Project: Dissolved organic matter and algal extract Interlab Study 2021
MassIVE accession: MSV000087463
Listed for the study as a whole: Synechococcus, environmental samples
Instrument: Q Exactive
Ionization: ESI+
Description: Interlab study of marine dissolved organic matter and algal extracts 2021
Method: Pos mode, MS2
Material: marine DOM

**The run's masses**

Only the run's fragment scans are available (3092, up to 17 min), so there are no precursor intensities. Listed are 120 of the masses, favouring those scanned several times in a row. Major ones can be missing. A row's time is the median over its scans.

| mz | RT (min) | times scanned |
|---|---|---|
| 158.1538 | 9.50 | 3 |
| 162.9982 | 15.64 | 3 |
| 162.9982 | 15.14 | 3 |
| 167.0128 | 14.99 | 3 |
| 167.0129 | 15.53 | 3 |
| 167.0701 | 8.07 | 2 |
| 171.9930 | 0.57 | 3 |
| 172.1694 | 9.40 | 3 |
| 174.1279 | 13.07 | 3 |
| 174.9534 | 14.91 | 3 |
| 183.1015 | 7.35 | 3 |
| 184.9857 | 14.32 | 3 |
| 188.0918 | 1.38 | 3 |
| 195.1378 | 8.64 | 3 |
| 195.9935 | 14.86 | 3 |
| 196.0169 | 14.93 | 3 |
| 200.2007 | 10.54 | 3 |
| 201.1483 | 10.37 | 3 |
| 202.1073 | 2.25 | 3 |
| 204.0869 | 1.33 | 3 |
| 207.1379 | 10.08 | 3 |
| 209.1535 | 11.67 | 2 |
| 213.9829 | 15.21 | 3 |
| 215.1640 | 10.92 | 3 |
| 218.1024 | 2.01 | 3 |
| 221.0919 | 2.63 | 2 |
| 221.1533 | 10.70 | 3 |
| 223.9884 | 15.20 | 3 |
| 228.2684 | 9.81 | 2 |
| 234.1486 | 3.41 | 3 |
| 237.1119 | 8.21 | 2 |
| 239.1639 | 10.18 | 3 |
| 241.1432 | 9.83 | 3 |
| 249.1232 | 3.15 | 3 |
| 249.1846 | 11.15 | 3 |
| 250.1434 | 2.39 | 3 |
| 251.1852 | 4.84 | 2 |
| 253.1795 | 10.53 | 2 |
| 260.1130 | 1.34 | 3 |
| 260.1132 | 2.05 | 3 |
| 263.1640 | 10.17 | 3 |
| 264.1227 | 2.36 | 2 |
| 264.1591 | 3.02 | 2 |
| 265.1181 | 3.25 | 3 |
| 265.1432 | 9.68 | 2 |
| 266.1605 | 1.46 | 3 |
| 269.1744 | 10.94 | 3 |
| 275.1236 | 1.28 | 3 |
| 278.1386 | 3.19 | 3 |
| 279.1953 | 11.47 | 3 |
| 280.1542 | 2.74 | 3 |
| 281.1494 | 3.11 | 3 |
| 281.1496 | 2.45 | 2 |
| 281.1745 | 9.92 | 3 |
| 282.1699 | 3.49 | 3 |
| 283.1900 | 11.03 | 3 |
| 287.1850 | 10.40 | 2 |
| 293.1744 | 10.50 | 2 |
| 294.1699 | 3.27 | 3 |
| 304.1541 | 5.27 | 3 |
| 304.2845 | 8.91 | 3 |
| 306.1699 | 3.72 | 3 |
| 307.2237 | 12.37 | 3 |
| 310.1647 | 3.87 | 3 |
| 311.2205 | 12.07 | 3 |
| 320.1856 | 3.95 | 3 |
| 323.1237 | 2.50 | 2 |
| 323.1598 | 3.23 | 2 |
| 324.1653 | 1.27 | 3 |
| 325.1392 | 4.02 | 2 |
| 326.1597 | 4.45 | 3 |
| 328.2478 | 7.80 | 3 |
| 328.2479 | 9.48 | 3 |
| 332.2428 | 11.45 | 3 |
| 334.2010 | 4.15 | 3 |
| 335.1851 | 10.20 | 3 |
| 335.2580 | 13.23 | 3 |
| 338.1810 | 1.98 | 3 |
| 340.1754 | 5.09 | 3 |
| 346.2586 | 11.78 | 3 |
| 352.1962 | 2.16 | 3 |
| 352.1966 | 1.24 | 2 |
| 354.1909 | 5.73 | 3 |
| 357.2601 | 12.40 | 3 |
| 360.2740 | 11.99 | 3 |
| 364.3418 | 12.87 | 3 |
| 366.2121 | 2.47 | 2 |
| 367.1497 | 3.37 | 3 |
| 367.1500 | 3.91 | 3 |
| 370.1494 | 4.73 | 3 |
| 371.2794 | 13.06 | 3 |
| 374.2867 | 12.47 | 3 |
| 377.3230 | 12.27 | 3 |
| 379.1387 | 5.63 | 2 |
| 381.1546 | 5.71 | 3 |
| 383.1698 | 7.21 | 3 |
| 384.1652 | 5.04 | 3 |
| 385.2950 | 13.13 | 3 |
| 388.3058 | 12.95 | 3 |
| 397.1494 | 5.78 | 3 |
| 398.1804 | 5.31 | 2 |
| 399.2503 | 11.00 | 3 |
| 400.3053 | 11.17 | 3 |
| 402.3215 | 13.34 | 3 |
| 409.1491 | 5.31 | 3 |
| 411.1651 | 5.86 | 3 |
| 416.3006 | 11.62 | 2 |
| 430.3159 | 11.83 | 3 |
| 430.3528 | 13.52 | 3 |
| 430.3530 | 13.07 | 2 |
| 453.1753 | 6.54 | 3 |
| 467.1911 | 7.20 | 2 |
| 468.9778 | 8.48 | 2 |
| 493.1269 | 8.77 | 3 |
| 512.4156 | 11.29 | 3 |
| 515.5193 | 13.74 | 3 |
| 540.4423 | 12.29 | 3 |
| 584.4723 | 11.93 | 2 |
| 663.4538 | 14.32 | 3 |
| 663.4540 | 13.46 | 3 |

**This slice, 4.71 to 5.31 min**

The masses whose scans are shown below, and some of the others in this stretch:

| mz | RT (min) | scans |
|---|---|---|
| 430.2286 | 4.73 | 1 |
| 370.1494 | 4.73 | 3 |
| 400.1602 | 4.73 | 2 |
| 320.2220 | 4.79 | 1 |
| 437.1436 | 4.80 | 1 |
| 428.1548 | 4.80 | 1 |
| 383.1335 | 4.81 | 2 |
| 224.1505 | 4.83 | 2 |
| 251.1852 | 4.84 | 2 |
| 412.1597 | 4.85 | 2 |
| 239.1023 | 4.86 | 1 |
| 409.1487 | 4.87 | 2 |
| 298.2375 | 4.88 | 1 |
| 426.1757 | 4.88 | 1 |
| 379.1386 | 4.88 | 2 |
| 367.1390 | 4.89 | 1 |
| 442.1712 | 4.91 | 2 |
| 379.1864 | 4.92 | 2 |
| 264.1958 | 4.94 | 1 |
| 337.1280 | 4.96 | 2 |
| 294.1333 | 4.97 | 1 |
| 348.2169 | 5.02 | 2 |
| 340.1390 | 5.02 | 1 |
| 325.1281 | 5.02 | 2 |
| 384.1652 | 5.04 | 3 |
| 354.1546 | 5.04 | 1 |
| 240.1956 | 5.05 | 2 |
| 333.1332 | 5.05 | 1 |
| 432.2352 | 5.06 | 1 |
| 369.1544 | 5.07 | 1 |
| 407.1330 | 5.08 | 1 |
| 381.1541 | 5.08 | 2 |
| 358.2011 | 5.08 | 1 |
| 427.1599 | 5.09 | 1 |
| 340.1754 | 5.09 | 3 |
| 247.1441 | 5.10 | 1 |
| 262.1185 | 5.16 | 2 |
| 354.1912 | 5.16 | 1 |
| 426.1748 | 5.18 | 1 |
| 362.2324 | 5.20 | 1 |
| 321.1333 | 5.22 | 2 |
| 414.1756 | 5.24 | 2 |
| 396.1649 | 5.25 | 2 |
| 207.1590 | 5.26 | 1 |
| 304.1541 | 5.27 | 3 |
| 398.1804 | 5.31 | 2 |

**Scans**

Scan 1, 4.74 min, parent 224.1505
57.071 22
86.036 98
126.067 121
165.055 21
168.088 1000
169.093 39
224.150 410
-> Ion C10H18N5O+, likely [M+H]+ of C10H17N5O; structure open. Confidence 0.98.
Ranked candidates for C10H17N5O [M+H]+: 0.49 CC(C)(C)Nc1nc(NC2CC2)nc(=O)[nH]1 | 0.04 C=CCOc1nc(N)nc(NC(C)(C)C)n1 (in silico) | 0.47 not listed

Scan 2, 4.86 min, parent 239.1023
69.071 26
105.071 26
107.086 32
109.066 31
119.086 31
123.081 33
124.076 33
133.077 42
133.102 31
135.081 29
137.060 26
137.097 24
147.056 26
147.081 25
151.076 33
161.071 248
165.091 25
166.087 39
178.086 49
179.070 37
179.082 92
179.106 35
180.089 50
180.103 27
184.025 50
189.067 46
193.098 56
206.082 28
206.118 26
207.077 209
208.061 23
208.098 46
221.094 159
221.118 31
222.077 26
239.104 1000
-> Ion C11H15N2O4+, likely [M+H]+ of C11H14N2O4; structure open. Confidence 0.94.
Ranked candidates for C11H14N2O4 [M+H]+: 0.17 3-[5-(3-methoxy-3-oxopropyl)pyrazin-2-yl]propanoic acid, COC(=O)CCc1cnc(CCC(=O)O)cn1 | 0.83 not listed

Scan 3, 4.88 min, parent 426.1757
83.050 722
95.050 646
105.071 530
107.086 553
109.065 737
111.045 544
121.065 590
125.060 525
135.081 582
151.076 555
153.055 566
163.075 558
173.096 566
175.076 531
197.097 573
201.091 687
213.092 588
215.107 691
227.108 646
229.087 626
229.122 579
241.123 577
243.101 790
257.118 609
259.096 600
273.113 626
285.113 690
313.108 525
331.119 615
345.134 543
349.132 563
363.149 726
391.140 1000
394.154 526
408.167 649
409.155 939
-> The ion is C20H28NO9+. Confidence 1.00.

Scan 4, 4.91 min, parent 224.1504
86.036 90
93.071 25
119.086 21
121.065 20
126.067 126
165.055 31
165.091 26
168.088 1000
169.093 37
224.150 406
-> Ion C10H18N5O+, likely [M+H]+ of C10H17N5O; structure open. Confidence 0.96. Class: Triazines.
Ranked candidates for C10H17N5O [M+H]+: 0.49 CC(C)(C)Nc1nc(NC2CC2)nc(=O)[nH]1 | 0.04 C=CCOc1nc(N)nc(NC(C)(C)C)n1 (in silico) | 0.47 not listed

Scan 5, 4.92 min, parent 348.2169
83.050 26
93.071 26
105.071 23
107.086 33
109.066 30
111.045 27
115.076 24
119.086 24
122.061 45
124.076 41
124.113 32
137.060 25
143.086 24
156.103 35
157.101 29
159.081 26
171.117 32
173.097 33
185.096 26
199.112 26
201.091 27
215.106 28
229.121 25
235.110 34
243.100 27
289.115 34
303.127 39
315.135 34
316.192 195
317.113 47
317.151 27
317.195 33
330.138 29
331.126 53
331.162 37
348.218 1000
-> The ion is C20H30NO4+. Confidence 0.98.

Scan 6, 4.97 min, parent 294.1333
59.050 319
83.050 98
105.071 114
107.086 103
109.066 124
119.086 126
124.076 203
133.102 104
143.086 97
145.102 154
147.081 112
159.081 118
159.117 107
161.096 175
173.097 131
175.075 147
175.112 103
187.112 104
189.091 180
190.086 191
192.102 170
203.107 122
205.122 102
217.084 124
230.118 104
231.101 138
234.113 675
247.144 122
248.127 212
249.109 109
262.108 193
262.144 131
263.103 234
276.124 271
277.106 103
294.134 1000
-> The ion is C15H20NO5+. Confidence 1.00.

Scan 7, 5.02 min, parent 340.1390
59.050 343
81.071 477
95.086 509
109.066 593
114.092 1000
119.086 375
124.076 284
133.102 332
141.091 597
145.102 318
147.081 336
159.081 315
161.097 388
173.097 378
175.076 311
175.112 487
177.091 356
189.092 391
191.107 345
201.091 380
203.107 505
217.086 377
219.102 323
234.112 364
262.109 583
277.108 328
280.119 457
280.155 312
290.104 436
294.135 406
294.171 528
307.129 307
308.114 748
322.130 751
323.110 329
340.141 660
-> The ion is C16H22NO7+. Confidence 1.00.

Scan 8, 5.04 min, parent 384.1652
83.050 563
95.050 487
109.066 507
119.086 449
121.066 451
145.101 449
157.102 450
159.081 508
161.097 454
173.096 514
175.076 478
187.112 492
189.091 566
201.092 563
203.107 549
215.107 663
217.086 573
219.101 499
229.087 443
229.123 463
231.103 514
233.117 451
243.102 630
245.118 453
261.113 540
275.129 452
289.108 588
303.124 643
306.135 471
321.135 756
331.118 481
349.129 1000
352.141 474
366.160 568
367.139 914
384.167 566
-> The ion is C18H26NO8+. Confidence 1.00.

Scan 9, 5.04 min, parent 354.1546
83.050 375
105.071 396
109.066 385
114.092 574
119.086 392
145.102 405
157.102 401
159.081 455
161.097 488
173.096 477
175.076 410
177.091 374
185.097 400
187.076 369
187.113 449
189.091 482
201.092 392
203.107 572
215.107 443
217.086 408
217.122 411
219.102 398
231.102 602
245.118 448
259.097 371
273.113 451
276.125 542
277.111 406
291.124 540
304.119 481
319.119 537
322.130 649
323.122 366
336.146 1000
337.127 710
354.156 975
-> The ion is C17H24NO7+. Confidence 1.00.

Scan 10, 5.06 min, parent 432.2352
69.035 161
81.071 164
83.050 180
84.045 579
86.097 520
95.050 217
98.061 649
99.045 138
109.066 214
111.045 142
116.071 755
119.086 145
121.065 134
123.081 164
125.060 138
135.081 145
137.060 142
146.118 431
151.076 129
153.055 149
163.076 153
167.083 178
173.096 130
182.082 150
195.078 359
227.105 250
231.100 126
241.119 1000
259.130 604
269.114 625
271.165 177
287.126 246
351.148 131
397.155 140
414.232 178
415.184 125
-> By mass alone: 146.118 C7H16NO2+, 116.071 C5H10NO2+, 98.061 C5H8NO+, 86.097 C5H12N+, 84.045 C4H6NO+.

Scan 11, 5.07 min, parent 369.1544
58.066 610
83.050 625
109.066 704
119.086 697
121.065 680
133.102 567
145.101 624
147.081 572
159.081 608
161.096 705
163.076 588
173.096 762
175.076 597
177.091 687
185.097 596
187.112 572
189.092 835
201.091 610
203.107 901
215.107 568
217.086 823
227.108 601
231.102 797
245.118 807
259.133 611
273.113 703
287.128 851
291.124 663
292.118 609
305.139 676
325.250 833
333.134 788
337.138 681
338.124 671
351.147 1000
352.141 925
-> Ion C18H25O8+, likely [M+H]+ of C18H24O8; structure open. Confidence 0.91.

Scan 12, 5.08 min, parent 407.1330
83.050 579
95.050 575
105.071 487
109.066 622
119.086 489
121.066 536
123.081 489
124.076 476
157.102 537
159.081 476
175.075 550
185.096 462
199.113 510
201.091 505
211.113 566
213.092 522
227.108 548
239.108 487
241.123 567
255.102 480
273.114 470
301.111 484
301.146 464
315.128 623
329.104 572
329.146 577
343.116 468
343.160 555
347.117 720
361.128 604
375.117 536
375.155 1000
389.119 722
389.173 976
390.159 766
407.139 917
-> Tentative composition C20H23O9+. Confidence 0.73.

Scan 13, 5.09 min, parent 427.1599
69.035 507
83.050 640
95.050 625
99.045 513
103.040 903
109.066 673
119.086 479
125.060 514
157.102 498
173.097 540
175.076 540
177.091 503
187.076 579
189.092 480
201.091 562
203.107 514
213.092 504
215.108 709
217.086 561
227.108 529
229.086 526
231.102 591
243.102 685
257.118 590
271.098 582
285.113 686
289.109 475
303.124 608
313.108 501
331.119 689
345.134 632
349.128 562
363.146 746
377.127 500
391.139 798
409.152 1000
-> Ion C20H27O10+, likely [M+H]+ of C20H26O10; structure open. Confidence 0.97.

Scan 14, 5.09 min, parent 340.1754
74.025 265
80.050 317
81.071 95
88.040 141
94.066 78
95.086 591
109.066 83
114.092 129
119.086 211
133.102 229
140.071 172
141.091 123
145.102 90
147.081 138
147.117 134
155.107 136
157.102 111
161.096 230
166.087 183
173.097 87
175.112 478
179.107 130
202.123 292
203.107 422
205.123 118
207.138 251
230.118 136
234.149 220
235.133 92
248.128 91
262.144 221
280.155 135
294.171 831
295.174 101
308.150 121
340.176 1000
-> Ion C17H26NO6+, likely [M+H]+ of C17H25NO6; structure open. Confidence 0.81. Class: Carboxylic acids and derivatives.

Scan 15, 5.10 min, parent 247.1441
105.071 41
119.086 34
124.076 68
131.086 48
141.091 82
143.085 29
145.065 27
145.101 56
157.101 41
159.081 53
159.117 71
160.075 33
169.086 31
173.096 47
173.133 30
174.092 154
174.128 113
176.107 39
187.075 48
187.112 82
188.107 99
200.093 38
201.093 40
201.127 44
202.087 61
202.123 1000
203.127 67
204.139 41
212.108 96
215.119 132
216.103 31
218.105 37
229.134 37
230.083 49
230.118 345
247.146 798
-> The ion is C14H19N2O2+. Confidence 1.00.

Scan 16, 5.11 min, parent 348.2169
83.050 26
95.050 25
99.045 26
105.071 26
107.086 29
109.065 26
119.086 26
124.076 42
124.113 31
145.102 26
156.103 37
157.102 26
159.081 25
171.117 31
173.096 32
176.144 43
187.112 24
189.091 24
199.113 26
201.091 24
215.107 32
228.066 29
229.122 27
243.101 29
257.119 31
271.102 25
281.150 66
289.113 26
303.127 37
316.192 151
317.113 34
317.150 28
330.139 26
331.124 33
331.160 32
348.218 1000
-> The ion is C20H30NO4+. Confidence 0.96.

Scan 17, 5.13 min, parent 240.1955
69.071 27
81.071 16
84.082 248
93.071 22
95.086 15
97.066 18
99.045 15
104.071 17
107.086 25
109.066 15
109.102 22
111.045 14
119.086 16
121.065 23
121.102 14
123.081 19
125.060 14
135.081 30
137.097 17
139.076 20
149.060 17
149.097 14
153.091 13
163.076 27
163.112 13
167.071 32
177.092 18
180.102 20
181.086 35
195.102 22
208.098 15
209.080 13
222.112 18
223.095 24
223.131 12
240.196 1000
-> The ion is C14H26NO2+. Confidence 0.97.

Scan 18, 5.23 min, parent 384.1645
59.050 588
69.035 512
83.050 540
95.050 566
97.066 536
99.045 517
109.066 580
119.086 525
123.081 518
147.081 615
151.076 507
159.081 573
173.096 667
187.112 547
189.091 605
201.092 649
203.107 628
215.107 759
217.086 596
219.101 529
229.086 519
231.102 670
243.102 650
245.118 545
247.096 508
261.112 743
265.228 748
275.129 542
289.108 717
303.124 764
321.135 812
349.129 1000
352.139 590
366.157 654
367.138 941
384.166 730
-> The ion is C18H26NO8+. Confidence 0.99.

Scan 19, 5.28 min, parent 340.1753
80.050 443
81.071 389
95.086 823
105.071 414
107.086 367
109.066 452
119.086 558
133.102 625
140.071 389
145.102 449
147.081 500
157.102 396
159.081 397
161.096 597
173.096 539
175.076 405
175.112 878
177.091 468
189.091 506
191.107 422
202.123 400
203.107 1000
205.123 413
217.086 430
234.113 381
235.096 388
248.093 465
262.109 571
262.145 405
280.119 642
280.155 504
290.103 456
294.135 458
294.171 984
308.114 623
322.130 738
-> Ion C17H26NO6+, likely [M+H]+ of C17H25NO6; structure open. Confidence 0.84.

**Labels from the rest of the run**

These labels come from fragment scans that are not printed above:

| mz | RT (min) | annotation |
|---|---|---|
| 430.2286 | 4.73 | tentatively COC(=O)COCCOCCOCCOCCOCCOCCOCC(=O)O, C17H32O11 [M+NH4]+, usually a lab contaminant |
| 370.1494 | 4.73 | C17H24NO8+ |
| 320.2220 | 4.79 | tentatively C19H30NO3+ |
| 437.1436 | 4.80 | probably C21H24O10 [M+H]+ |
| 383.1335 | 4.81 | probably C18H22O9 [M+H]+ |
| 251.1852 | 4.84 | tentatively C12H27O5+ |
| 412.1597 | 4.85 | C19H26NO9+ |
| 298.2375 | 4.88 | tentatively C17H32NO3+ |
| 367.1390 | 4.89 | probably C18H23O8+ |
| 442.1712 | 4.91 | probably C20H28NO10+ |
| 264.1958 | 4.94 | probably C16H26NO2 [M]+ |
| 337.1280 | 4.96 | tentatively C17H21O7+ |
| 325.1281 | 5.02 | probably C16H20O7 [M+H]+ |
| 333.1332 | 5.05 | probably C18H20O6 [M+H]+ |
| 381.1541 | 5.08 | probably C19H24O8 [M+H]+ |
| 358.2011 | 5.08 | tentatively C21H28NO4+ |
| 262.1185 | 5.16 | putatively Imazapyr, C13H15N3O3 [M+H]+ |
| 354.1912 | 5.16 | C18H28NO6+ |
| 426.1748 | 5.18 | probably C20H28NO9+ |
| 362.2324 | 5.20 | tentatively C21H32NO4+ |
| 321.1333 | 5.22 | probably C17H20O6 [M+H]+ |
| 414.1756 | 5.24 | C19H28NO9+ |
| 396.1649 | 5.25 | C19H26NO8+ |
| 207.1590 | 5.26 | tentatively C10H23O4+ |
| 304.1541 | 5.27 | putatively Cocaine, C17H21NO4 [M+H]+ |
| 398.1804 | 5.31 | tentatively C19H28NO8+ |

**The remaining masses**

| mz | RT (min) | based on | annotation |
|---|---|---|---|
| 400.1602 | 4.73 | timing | probably [M+NH4]+ of the molecule that gives 383.1335 (C18H22O9) |
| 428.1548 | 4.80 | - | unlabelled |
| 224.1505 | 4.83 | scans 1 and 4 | probably C10H17N5O [M+H]+ |
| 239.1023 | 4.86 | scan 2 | probably C11H14N2O4 [M+H]+ |
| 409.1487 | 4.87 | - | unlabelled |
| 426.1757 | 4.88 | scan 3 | C20H28NO9+ |
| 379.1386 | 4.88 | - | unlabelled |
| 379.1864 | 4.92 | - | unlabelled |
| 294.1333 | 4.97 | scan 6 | C15H20NO5+ |
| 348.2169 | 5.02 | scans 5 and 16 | C20H30NO4+ |
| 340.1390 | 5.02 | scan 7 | C16H22NO7+ |
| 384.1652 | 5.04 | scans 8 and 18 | C18H26NO8+ |
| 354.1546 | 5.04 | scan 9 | C17H24NO7+ |
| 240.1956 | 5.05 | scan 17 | C14H26NO2+ |
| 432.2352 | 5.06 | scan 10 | unlabelled |
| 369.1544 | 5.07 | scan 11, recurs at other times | probably C18H24O8 [M+H]+ (perhaps background, or a peak's tail) |
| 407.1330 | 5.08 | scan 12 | tentatively C20H23O9+ |
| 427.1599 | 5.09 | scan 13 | probably C20H26O10 [M+H]+ |
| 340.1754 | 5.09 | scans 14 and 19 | probably C17H25NO6 [M+H]+ |
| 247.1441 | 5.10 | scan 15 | C14H19N2O2+ |

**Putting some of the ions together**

- At 4.81 min, 2 masses probably come from one molecule, C18H22O9: 383.1335 [M+H]+ and 400.1602 [M+NH4]+.